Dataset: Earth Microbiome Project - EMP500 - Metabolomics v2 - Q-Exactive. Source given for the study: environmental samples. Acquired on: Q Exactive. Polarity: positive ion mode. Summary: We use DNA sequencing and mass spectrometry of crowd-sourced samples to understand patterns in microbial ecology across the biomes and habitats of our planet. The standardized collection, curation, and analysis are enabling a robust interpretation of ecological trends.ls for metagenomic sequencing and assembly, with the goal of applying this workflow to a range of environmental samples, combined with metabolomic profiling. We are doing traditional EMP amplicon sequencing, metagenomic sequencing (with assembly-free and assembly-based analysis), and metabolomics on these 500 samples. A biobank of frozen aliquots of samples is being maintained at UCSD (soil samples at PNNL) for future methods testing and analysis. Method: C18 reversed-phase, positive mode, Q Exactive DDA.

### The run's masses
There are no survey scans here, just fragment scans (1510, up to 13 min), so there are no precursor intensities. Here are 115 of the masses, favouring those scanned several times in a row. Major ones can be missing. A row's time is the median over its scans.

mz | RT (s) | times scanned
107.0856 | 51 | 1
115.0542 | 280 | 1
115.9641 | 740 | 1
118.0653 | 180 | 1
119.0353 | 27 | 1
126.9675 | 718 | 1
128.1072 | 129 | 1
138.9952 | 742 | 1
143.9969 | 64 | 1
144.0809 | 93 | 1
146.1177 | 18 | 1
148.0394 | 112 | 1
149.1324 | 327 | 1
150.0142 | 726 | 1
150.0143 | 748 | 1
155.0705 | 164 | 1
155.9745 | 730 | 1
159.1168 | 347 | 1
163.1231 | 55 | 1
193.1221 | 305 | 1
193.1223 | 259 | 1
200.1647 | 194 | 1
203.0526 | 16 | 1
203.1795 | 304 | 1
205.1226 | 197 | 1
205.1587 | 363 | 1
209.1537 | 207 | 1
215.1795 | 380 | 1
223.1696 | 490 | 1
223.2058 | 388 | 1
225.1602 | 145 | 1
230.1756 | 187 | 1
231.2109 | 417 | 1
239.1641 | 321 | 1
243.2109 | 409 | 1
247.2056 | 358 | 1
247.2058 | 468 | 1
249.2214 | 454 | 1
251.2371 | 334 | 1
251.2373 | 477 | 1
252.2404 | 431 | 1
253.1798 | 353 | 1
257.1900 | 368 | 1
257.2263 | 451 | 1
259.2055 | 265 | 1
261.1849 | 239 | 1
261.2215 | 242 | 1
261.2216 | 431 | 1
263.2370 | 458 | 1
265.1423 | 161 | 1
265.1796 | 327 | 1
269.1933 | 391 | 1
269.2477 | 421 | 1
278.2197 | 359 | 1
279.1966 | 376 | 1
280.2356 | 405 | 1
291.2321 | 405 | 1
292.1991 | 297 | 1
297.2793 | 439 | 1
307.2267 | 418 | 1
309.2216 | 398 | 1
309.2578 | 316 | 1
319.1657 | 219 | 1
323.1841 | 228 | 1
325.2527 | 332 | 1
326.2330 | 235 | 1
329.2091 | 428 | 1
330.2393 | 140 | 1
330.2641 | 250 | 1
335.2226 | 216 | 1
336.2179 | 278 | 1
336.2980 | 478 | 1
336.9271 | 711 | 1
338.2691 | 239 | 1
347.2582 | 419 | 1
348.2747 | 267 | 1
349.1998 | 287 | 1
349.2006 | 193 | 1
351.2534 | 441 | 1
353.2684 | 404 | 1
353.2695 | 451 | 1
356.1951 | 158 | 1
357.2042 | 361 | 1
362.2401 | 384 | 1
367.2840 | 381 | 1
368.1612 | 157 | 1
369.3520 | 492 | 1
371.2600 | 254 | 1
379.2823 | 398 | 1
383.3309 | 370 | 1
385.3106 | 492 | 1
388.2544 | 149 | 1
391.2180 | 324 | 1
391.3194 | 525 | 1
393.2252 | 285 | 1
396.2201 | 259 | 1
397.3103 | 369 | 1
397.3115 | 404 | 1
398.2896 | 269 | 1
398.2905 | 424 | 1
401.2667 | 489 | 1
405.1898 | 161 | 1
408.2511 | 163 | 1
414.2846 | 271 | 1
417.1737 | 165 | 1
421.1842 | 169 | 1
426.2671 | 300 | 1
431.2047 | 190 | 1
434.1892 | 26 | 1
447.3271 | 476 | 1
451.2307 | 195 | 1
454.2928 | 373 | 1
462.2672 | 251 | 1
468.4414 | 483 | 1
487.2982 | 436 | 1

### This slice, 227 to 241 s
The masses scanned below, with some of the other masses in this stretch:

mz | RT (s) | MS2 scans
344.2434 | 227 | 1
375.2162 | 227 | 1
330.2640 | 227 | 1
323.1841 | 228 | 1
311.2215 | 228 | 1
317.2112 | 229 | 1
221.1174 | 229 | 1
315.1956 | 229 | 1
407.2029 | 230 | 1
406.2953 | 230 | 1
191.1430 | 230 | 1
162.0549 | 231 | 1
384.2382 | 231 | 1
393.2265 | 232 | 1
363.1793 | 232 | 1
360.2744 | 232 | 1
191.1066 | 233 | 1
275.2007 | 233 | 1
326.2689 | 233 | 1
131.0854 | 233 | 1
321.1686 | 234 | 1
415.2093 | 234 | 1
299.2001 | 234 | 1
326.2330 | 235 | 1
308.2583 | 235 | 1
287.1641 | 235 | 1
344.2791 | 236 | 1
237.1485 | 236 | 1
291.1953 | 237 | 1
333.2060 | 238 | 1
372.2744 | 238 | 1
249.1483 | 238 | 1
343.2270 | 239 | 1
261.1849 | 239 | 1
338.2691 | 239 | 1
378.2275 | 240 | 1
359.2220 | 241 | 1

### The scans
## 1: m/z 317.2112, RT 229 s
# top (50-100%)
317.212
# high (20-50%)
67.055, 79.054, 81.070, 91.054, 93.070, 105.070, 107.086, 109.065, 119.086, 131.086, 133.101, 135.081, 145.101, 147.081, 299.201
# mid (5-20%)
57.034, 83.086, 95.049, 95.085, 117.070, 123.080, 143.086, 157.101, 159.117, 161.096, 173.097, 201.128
The ion is C20H29O3+. (p = 1.00).
Peak assignments:
57.034 = C3H5O+
67.055 = C5H7+
79.054 = C6H7+
81.070 = C6H9+
83.086 = C6H11+
91.054 = C7H7+
93.070 = C7H9+
95.049 = C6H7O+
95.085 = C7H11+
105.070 = C8H9+
107.086 = C8H11+
109.065 = C7H9O+
117.070 = C9H9+
119.086 = C9H11+
123.080 = C8H11O+
135.081 = C9H11O+
143.086 = C11H11+
147.081 = C10H11O+
157.101 = C12H13+
161.096 = C11H13O+
173.097 = C12H13O+
201.128 = C14H17O+
299.201 = C20H27O2+ loss of H2O
317.212 = C20H29O3+ (precursor)

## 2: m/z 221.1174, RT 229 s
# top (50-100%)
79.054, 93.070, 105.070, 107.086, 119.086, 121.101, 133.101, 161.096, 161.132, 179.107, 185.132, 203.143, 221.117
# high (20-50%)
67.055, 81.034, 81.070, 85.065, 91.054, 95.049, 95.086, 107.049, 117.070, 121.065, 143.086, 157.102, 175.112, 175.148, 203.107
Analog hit: Eremofortin B | C=C(C)C1CC2(C)C(=CC1=O)C1OC1C(O)C2C | [M+H]+ | delta -28.0313 | -C2H4. That gives C13H16O3 ([M+H]+). The formula is firmer than the structure.
Peak assignments:
67.055 = C5H7+
79.054 = C6H7+
81.034 = C5H5O+
81.070 = C6H9+
91.054 = C7H7+
93.070 = C7H9+
95.049 = C6H7O+
95.086 = C7H11+
105.070 = C8H9+
107.049 = C7H7O+
107.086 = C8H11+
117.070 = C9H9+
119.086 = C9H11+
121.065 = C8H9O+
143.086 = C11H11+ loss of C2H6O3
157.102 = C12H13+ loss of CH2O2 + H2O
161.096 = C11H13O+ loss of C2H4O2
175.112 = C12H15O+ loss of CH2O2
179.107 = C11H15O2+ loss of C2H2O
221.117 = C13H17O3+ (precursor)

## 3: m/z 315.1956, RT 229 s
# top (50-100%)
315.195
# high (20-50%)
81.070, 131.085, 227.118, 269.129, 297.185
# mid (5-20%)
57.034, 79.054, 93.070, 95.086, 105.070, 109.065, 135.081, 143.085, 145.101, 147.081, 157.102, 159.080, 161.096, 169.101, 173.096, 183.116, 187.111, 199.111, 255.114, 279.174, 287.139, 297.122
The ion is C20H27O3+. (p = 0.99).
Ranked candidates for C20H28O4 [M+H-H2O]+:
PGB3 (LMFA03010141), CCC=CCC(O)C=CC1=C(CC=CCCCC(=O)O)C(=O)CC1 (23%)
Delta(12)-prostaglandin J3, CCC=CCC(O)CC=C1C(=O)C=CC1CC=CCCCC(=O)O (4%)
not listed (73%)
Peak assignments:
57.034 = C3H5O+
79.054 = C6H7+
81.070 = C6H9+
93.070 = C7H9+
95.086 = C7H11+
105.070 = C8H9+
109.065 = C7H9O+
135.081 = C9H11O+
143.085 = C11H11+
147.081 = C10H11O+
157.102 = C12H13+
159.080 = C11H11O+
161.096 = C11H13O+
169.101 = C13H13+
173.096 = C12H13O+
183.116 = C14H15+
187.111 = C13H15O+
279.174 = C20H23O+ loss of 2 H2O
297.185 = C20H25O2+ loss of H2O
315.195 = C20H27O3+ (precursor)

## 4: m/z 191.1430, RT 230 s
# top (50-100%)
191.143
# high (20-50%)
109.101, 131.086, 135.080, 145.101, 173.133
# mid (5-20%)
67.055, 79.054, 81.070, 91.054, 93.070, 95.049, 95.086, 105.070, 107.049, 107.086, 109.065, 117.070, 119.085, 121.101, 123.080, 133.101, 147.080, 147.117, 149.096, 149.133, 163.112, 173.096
The ion is C13H19O+. (p = 1.00).
Ranked candidates for C13H18O [M+H]+:
4-(2,6,6-trimethylcyclohex-2-en-1-ylidene)but-3-en-2-one, CC(=O)C=C=C1C(C)=CCCC1(C)C (23%)
4-(6,6-dimethyl-2-bicyclo[3.1.1]hept-2-enyl)but-3-en-2-one, CC(=O)C=CC1=CCC2CC1C2(C)C (8%)
not listed (69%)
Peak assignments:
67.055 = C5H7+
79.054 = C6H7+
81.070 = C6H9+
91.054 = C7H7+
93.070 = C7H9+ loss of C6H10O
95.049 = C6H7O+ loss of C7H12
95.086 = C7H11+ loss of C6H8O
105.070 = C8H9+ loss of C5H10O
107.049 = C7H7O+ loss of C6H12
107.086 = C8H11+ loss of C5H8O
109.065 = C7H9O+ loss of C6H10
109.101 = C8H13+ loss of C5H6O
117.070 = C9H9+ loss of C4H10O
119.085 = C9H11+ loss of C4H8O
123.080 = C8H11O+ loss of C5H8
135.080 = C9H11O+ loss of C4H8
147.080 = C10H11O+ loss of C3H8
149.096 = C10H13O+ loss of C3H6
149.133 = C11H17+ loss of C2H2O
163.112 = C11H15O+ loss of C2H4
173.133 = C13H17+ loss of H2O
191.143 = C13H19O+ (precursor)

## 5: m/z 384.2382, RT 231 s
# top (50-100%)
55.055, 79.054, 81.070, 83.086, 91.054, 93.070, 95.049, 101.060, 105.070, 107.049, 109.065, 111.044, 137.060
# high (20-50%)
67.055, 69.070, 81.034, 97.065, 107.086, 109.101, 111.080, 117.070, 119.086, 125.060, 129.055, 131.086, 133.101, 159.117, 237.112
Likely formula C20H30O6 ([M+NH4]+, ion C20H34NO6+). (p = 0.93).
Peak assignments:
55.055 = C4H7+
67.055 = C5H7+
69.070 = C5H9+
79.054 = C6H7+
81.034 = C5H5O+
81.070 = C6H9+
83.086 = C6H11+
91.054 = C7H7+
93.070 = C7H9+
95.049 = C6H7O+
97.065 = C6H9O+
101.060 = C5H9O2+
105.070 = C8H9+
107.049 = C7H7O+
107.086 = C8H11+
109.065 = C7H9O+
109.101 = C8H13+
111.044 = C6H7O2+
111.080 = C7H11O+
117.070 = C9H9+
119.086 = C9H11+
125.060 = C7H9O2+
129.055 = C6H9O3+
137.060 = C8H9O2+
237.112 = C13H17O4+

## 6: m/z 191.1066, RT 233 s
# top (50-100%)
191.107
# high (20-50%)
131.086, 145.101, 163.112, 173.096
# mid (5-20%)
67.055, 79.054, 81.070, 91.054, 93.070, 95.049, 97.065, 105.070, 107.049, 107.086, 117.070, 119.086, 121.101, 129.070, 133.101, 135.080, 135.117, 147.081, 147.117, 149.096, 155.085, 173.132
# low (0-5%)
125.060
The ion is C12H15O2+. (p = 1.00).
Ranked candidates:
CCC=Cc1oc(O)c2c1CCC=C2 as [M+H]+ (9%)
O=C1CC2CCC(=O)C2CC=CCCO1 as [M+H-H2O]+ (5%)
O=C(O)CCCCCCC1=CC=CC1=O as [M+H-H2O]+ (in silico) (4%)
not listed (82%)
Peak assignments:
67.055 = C5H7+
79.054 = C6H7+
81.070 = C6H9+
91.054 = C7H7+
93.070 = C7H9+ loss of C5H6O2
95.049 = C6H7O+ loss of C6H8O
97.065 = C6H9O+ loss of C6H6O
105.070 = C8H9+ loss of C4H6O2
107.049 = C7H7O+ loss of C5H8O
107.086 = C8H11+ loss of C4H4O2
117.070 = C9H9+ loss of C3H6O2
119.086 = C9H11+ loss of C3H4O2
125.060 = C7H9O2+ loss of C5H6
129.070 = C10H9+ loss of C2H6O2
135.080 = C9H11O+ loss of C3H4O
147.081 = C10H11O+ loss of C2H4O
149.096 = C10H13O+ loss of C2H2O
155.085 = C12H11+ loss of 2 H2O
163.112 = C11H15O+ loss of CO
173.096 = C12H13O+ loss of H2O
191.107 = C12H15O2+ (precursor)

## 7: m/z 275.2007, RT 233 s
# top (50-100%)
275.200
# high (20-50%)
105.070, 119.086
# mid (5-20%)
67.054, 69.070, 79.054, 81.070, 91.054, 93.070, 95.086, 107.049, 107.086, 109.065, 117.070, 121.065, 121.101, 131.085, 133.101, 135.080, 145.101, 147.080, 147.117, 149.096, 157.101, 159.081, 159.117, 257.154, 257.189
The ion is C18H27O2+. (p = 1.00). Class: Fatty Acyls.
Peak assignments:
67.054 = C5H7+
69.070 = C5H9+
79.054 = C6H7+
81.070 = C6H9+
91.054 = C7H7+
93.070 = C7H9+
95.086 = C7H11+
105.070 = C8H9+
107.049 = C7H7O+
107.086 = C8H11+
109.065 = C7H9O+
117.070 = C9H9+
119.086 = C9H11+
121.065 = C8H9O+
135.080 = C9H11O+
147.080 = C10H11O+
149.096 = C10H13O+
157.101 = C12H13+
159.081 = C11H11O+
257.189 = C18H25O+ loss of H2O
275.200 = C18H27O2+ (precursor)

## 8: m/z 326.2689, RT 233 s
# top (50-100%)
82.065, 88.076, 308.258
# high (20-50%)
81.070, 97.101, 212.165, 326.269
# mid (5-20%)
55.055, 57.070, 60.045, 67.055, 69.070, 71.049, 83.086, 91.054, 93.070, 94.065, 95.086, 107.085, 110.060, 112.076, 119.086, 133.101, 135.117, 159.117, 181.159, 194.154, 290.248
A weak lead: SPB 19:3;O3, C19H35NO3, [M+H]+. (p = 0.72).
Peak assignments:
55.055 = C4H7+
57.070 = C4H9+
60.045 = C2H6NO+
67.055 = C5H7+
69.070 = C5H9+
71.049 = C4H7O+
81.070 = C6H9+
82.065 = C5H8N+
83.086 = C6H11+
88.076 = C4H10NO+
91.054 = C7H7+
93.070 = C7H9+
94.065 = C6H8N+
95.086 = C7H11+
97.101 = C7H13+
107.085 = C8H11+
110.060 = C6H8NO+
112.076 = C6H10NO+
119.086 = C9H11+
181.159 = C12H21O+
194.154 = C12H20NO+
212.165 = C12H22NO2+
290.248 = C19H32NO+ loss of 2 H2O
308.258 = C19H34NO2+ loss of H2O
326.269 = C19H36NO3+ (precursor)

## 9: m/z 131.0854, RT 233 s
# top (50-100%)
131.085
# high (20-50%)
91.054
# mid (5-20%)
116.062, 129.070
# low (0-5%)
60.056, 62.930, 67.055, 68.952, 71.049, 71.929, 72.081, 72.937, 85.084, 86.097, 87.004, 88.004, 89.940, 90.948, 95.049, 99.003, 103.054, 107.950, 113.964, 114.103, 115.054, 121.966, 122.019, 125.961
The ion is C10H11+. (p = 0.94).
Peak assignments:
91.054 = C7H7+ loss of C3H4
103.054 = C8H7+ loss of C2H4
115.054 = C9H7+ loss of CH4
116.062 = C9H8+•

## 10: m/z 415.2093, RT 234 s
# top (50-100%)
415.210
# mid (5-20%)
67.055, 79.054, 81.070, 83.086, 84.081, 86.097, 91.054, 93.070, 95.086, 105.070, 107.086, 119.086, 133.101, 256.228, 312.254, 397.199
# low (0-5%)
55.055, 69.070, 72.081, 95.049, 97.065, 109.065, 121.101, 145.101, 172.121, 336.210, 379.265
Losses from the precursor: H2O to 397.199. Fragments with one fitting formula: 119.086 C9H11+, 109.065 C7H9O+, 107.086 C8H11+, 105.070 C8H9+, 97.065 C6H9O+, 95.086 C7H11+, 95.049 C6H7O+, 93.070 C7H9+, 91.054 C7H7+, 86.097 C5H12N+, 84.081 C5H10N+, 83.086 C6H11+, 81.070 C6H9+, 79.054 C6H7+, 72.081 C4H10N+, 69.070 C5H9+, 67.055 C5H7+, 55.055 C4H7+. Commonly read as 91.054 (benzyl or tropylium), 86.097 (leucine or isoleucine immonium), 84.081 (lysine or pipecolate immonium), though other structures fit. Ranked ion formulas (unconfirmed): C19H31N2O8+ 0.19. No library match.

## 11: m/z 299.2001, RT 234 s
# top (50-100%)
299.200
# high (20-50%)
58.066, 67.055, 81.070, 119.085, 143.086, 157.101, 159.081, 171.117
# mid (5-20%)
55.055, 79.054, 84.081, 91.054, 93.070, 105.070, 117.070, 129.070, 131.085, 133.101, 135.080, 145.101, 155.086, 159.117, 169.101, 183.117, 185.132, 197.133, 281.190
Losses from the precursor: H2O to 281.190. Fragments with one fitting formula: 171.117 C13H15+, 169.101 C13H13+, 157.101 C12H13+, 155.086 C12H11+, 143.086 C11H11+, 135.080 C9H11O+, 129.070 C10H9+, 119.085 C9H11+, 117.070 C9H9+, 105.070 C8H9+, 93.070 C7H9+, 91.054 C7H7+, 84.081 C5H10N+, 81.070 C6H9+, 79.054 C6H7+, 67.055 C5H7+, 58.066 C3H8N+, 55.055 C4H7+. Commonly read as 91.054 (benzyl or tropylium), 84.081 (lysine or pipecolate immonium), though other structures fit. Formula: undetermined. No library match.

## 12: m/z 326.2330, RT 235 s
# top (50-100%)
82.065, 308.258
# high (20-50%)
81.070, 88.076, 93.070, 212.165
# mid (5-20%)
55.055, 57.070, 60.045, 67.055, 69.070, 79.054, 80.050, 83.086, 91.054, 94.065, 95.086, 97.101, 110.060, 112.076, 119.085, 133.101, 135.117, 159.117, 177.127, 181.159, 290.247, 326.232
Ion formula probably C18H32NO4+. (p = 0.80).
Peak assignments:
55.055 = C4H7+
57.070 = C4H9+
60.045 = C2H6NO+
67.055 = C5H7+
69.070 = C5H9+
79.054 = C6H7+
80.050 = C5H6N+
81.070 = C6H9+
82.065 = C5H8N+
83.086 = C6H11+
88.076 = C4H10NO+
91.054 = C7H7+
93.070 = C7H9+
94.065 = C6H8N+
95.086 = C7H11+
97.101 = C7H13+
110.060 = C6H8NO+
112.076 = C6H10NO+
119.085 = C9H11+
177.127 = C12H17O+
181.159 = C12H21O+
212.165 = C12H22NO2+
326.232 = C18H32NO4+ (precursor)

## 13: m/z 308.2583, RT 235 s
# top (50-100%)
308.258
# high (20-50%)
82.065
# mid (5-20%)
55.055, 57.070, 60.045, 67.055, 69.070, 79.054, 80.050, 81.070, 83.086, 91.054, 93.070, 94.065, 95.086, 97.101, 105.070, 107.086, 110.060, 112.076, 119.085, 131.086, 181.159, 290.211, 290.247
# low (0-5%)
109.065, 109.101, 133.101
Elutes with scan 8, and together they fit one molecule, C19H35NO3, as [M+H]+ there and [M+H-H2O]+ here. So this ion is probably C19H34NO2+.
Peak assignments:
55.055 = C4H7+
57.070 = C4H9+
60.045 = C2H6NO+
67.055 = C5H7+
69.070 = C5H9+
79.054 = C6H7+
80.050 = C5H6N+
81.070 = C6H9+
82.065 = C5H8N+
83.086 = C6H11+
91.054 = C7H7+
93.070 = C7H9+
94.065 = C6H8N+
95.086 = C7H11+
97.101 = C7H13+
105.070 = C8H9+
107.086 = C8H11+
109.065 = C7H9O+
109.101 = C8H13+
110.060 = C6H8NO+
112.076 = C6H10NO+
119.085 = C9H11+
181.159 = C12H21O+
290.247 = C19H32NO+ loss of H2O
308.258 = C19H34NO2+ (precursor)

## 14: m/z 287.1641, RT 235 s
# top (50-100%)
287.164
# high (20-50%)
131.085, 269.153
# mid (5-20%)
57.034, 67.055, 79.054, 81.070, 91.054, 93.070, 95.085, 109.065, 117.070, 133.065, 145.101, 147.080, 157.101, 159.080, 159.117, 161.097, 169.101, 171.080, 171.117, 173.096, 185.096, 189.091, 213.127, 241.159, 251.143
Losses from the precursor: H2O to 269.153, 2 H2O to 251.143, CH2O2 to 241.159. Fragments with one fitting formula: 171.117 C13H15+, 169.101 C13H13+, 157.101 C12H13+, 117.070 C9H9+, 109.065 C7H9O+, 95.085 C7H11+, 93.070 C7H9+, 91.054 C7H7+, 81.070 C6H9+, 79.054 C6H7+, 67.055 C5H7+, 57.034 C3H5O+. Commonly read as 91.054 (benzyl or tropylium), though other structures fit. Formula: undetermined. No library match.

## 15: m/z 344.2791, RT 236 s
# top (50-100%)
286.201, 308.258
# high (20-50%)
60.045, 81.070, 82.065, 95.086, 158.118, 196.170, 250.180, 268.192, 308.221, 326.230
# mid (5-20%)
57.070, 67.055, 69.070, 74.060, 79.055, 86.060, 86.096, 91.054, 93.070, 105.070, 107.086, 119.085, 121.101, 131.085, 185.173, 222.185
Ion formula probably C19H38NO4+. (p = 0.78).
Peak assignments:
57.070 = C4H9+
60.045 = C2H6NO+
67.055 = C5H7+
69.070 = C5H9+
74.060 = C3H8NO+
79.055 = C6H7+
81.070 = C6H9+
82.065 = C5H8N+
86.060 = C4H8NO+
86.096 = C5H12N+
91.054 = C7H7+
93.070 = C7H9+
95.086 = C7H11+
105.070 = C8H9+
107.086 = C8H11+
119.085 = C9H11+
158.118 = C8H16NO2+
196.170 = C12H22NO+
286.201 = C15H28NO4+ loss of C4H10
308.258 = C19H34NO2+ loss of 2 H2O

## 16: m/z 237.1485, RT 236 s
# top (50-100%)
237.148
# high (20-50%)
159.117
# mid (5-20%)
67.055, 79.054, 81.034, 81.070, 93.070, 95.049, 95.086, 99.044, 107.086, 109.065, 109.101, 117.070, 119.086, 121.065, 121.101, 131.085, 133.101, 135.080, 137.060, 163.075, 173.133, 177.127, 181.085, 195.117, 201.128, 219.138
The ion is C14H21O3+. (p = 1.00).
Peak assignments:
67.055 = C5H7+
79.054 = C6H7+
81.034 = C5H5O+
81.070 = C6H9+
93.070 = C7H9+
95.049 = C6H7O+
95.086 = C7H11+
99.044 = C5H7O2+
107.086 = C8H11+
109.065 = C7H9O+
109.101 = C8H13+
117.070 = C9H9+
119.086 = C9H11+
121.065 = C8H9O+
135.080 = C9H11O+
137.060 = C8H9O2+
163.075 = C10H11O2+ loss of C4H10O
173.133 = C13H17+ loss of CH2O2 + H2O
177.127 = C12H17O+ loss of C2H4O2
181.085 = C10H13O3+ loss of C4H8
201.128 = C14H17O+ loss of 2 H2O
219.138 = C14H19O2+ loss of H2O
237.148 = C14H21O3+ (precursor)

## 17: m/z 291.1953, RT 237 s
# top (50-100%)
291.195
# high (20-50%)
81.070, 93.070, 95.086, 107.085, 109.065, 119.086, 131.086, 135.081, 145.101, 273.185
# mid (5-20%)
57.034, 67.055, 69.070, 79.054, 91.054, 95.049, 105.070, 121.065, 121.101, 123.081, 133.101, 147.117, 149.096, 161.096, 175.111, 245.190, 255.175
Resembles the [M+H-2H2O]+ spectrum of FA 18:2;O3 (m/z 293.2111); the precursor differs by -H2. Ion formula C18H27O3+. The link is tentative.
Peak assignments:
67.055 = C5H7+
69.070 = C5H9+
79.054 = C6H7+
81.070 = C6H9+
91.054 = C7H7+
93.070 = C7H9+
95.049 = C6H7O+
95.086 = C7H11+
105.070 = C8H9+
107.085 = C8H11+
109.065 = C7H9O+
119.086 = C9H11+
121.065 = C8H9O+
123.081 = C8H11O+
135.081 = C9H11O+
149.096 = C10H13O+
161.096 = C11H13O+
245.190 = C17H25O+ loss of CH2O2
255.175 = C18H23O+ loss of 2 H2O
273.185 = C18H25O2+ loss of H2O
291.195 = C18H27O3+ (precursor)

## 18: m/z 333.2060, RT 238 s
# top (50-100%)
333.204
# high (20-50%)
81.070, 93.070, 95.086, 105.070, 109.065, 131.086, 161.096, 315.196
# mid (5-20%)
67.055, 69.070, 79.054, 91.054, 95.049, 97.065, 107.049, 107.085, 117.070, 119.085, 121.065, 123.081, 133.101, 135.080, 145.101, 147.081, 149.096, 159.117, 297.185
The ion is C20H29O4+. (p = 1.00).
Peak assignments:
67.055 = C5H7+
69.070 = C5H9+
79.054 = C6H7+
81.070 = C6H9+
91.054 = C7H7+
93.070 = C7H9+
95.049 = C6H7O+
95.086 = C7H11+
97.065 = C6H9O+
105.070 = C8H9+
107.049 = C7H7O+
107.085 = C8H11+
109.065 = C7H9O+
117.070 = C9H9+
119.085 = C9H11+
121.065 = C8H9O+
123.081 = C8H11O+
135.080 = C9H11O+
147.081 = C10H11O+
149.096 = C10H13O+
161.096 = C11H13O+
297.185 = C20H25O2+ loss of 2 H2O
315.196 = C20H27O3+ loss of H2O
333.204 = C20H29O4+ (precursor)

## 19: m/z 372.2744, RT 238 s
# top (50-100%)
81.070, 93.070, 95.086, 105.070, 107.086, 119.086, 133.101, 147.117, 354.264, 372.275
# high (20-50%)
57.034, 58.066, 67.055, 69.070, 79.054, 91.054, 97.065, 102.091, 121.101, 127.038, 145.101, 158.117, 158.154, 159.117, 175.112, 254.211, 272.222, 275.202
Ion formula probably C20H38NO5+. A better scan would help confirm this. (p = 0.81).
Peak assignments:
57.034 = C3H5O+
58.066 = C3H8N+
67.055 = C5H7+
69.070 = C5H9+
79.054 = C6H7+
81.070 = C6H9+
91.054 = C7H7+
93.070 = C7H9+
95.086 = C7H11+
97.065 = C6H9O+
102.091 = C5H12NO+
105.070 = C8H9+
107.086 = C8H11+
119.086 = C9H11+
158.117 = C8H16NO2+
158.154 = C9H20NO+
175.112 = C12H15O+
254.211 = C15H28NO2+
272.222 = C15H30NO3+
275.202 = C18H27O2+
354.264 = C20H36NO4+ loss of H2O
372.275 = C20H38NO5+ (precursor)

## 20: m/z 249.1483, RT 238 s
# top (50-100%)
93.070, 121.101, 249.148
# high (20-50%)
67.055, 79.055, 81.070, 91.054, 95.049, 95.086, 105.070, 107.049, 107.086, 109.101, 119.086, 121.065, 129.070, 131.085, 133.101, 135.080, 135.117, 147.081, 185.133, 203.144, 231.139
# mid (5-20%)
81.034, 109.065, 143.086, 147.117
The ion is C15H21O3+. (p = 1.00).
Peak assignments:
67.055 = C5H7+
79.055 = C6H7+
81.034 = C5H5O+
81.070 = C6H9+
91.054 = C7H7+
93.070 = C7H9+
95.049 = C6H7O+
95.086 = C7H11+
105.070 = C8H9+
107.049 = C7H7O+
107.086 = C8H11+
109.065 = C7H9O+
109.101 = C8H13+
119.086 = C9H11+
121.065 = C8H9O+
129.070 = C10H9+
135.080 = C9H11O+
143.086 = C11H11+
147.081 = C10H11O+
185.133 = C14H17+ loss of CH2O2 + H2O
203.144 = C14H19O+ loss of CH2O2
231.139 = C15H19O2+ loss of H2O
249.148 = C15H21O3+ (precursor)

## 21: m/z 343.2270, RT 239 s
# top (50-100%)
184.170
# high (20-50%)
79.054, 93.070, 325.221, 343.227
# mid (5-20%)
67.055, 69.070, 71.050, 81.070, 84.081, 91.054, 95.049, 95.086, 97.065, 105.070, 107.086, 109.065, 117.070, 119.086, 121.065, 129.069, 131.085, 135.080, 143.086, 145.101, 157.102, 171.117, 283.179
Fragments with one fitting formula: 171.117 C13H15+, 157.102 C12H13+, 143.086 C11H11+, 135.080 C9H11O+, 129.069 C10H9+, 121.065 C8H9O+, 119.086 C9H11+, 117.070 C9H9+, 109.065 C7H9O+, 107.086 C8H11+, 105.070 C8H9+, 97.065 C6H9O+, 95.086 C7H11+, 95.049 C6H7O+, 93.070 C7H9+, 91.054 C7H7+, 84.081 C5H10N+, 81.070 C6H9+, 79.054 C6H7+, 71.050 C4H7O+, 69.070 C5H9+, 67.055 C5H7+. Formula: undetermined. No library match.

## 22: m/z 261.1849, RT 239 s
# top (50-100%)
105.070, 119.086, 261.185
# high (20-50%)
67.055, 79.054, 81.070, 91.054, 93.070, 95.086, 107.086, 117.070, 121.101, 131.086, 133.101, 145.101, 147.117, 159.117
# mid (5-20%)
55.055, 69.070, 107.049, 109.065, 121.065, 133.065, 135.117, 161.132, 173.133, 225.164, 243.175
The ion is C17H25O2+. (p = 0.99).
Peak assignments:
55.055 = C4H7+
67.055 = C5H7+
69.070 = C5H9+
79.054 = C6H7+
81.070 = C6H9+
91.054 = C7H7+
93.070 = C7H9+
95.086 = C7H11+
105.070 = C8H9+
107.049 = C7H7O+
107.086 = C8H11+
109.065 = C7H9O+
117.070 = C9H9+
119.086 = C9H11+
121.065 = C8H9O+
133.065 = C9H9O+
161.132 = C12H17+
173.133 = C13H17+ loss of C4H8O2
225.164 = C17H21+ loss of 2 H2O
243.175 = C17H23O+ loss of H2O
261.185 = C17H25O2+ (precursor)

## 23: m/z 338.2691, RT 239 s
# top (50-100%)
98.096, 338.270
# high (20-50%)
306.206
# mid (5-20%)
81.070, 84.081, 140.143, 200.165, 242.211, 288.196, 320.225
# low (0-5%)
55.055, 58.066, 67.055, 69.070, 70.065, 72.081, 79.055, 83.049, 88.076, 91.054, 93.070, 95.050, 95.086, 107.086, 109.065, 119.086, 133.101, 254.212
The ion is C20H36NO3+. (p = 0.99).
Ranked candidates:
CCC1(C)CC2(OC3C4CCCCC4C3O2)C(C)C(C)(CC)N1O as [M+H]+ (6%)
CC1(C(=O)O)CCCC2(C)C3CCC4CC3(CCC12)CC4CO as [M+NH4]+ (5%)
not listed (89%)
Peak assignments:
55.055 = C4H7+
67.055 = C5H7+
70.065 = C4H8N+
81.070 = C6H9+
83.049 = C5H7O+
84.081 = C5H10N+
88.076 = C4H10NO+
91.054 = C7H7+
93.070 = C7H9+
95.086 = C7H11+
98.096 = C6H12N+
107.086 = C8H11+
109.065 = C7H9O+
119.086 = C9H11+
140.143 = C9H18N+
200.165 = C11H22NO2+
242.211 = C14H28NO2+ loss of C6H8O
338.270 = C20H36NO3+ (precursor)

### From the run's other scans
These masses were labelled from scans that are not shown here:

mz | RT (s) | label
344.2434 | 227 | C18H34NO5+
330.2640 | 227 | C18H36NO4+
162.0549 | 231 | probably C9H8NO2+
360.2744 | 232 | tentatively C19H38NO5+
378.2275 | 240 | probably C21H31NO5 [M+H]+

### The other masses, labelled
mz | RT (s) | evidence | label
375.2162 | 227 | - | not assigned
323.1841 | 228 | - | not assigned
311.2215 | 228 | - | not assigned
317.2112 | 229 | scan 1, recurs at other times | C20H29O3+ (perhaps background, or a peak's tail)
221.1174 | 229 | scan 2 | probably C13H16O3 [M+H]+
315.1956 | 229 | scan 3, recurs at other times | C20H27O3+ (perhaps background, or a peak's tail)
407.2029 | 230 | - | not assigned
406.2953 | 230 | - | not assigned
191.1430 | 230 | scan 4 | C13H19O+
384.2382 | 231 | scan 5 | probably C20H30O6 [M+NH4]+
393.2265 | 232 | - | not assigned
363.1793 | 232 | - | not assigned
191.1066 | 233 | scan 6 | C12H15O2+
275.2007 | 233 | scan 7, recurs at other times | C18H27O2+ (perhaps background, or a peak's tail)
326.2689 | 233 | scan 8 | tentatively SPB 19:3;O3, C19H35NO3 [M+H]+
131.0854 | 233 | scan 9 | C10H11+
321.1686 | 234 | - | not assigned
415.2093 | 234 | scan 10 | not assigned
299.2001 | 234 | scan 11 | not assigned
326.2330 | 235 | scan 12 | tentatively C18H32NO4+
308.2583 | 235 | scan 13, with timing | probably [M+H-H2O]+ of the molecule that gives 326.2689 (tentatively SPB 19:3;O3)
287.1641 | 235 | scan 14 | not assigned
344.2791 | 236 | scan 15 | tentatively C19H38NO4+
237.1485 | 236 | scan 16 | C14H21O3+
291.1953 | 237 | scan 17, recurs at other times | C18H27O3+ (perhaps background, or a peak's tail)
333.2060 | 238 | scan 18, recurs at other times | C20H29O4+ (perhaps background, or a peak's tail)
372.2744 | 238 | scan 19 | tentatively C20H38NO5+
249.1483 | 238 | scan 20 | C15H21O3+
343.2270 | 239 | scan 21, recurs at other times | not assigned (perhaps background, or a peak's tail)
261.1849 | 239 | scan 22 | C17H25O2+
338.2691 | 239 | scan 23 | C20H36NO3+
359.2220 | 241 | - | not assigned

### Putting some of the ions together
- At 233 s, 2 masses probably come from one molecule, tentatively SPB 19:3;O3 (C19H35NO3): 326.2689 [M+H]+ and 308.2583 [M+H-H2O]+.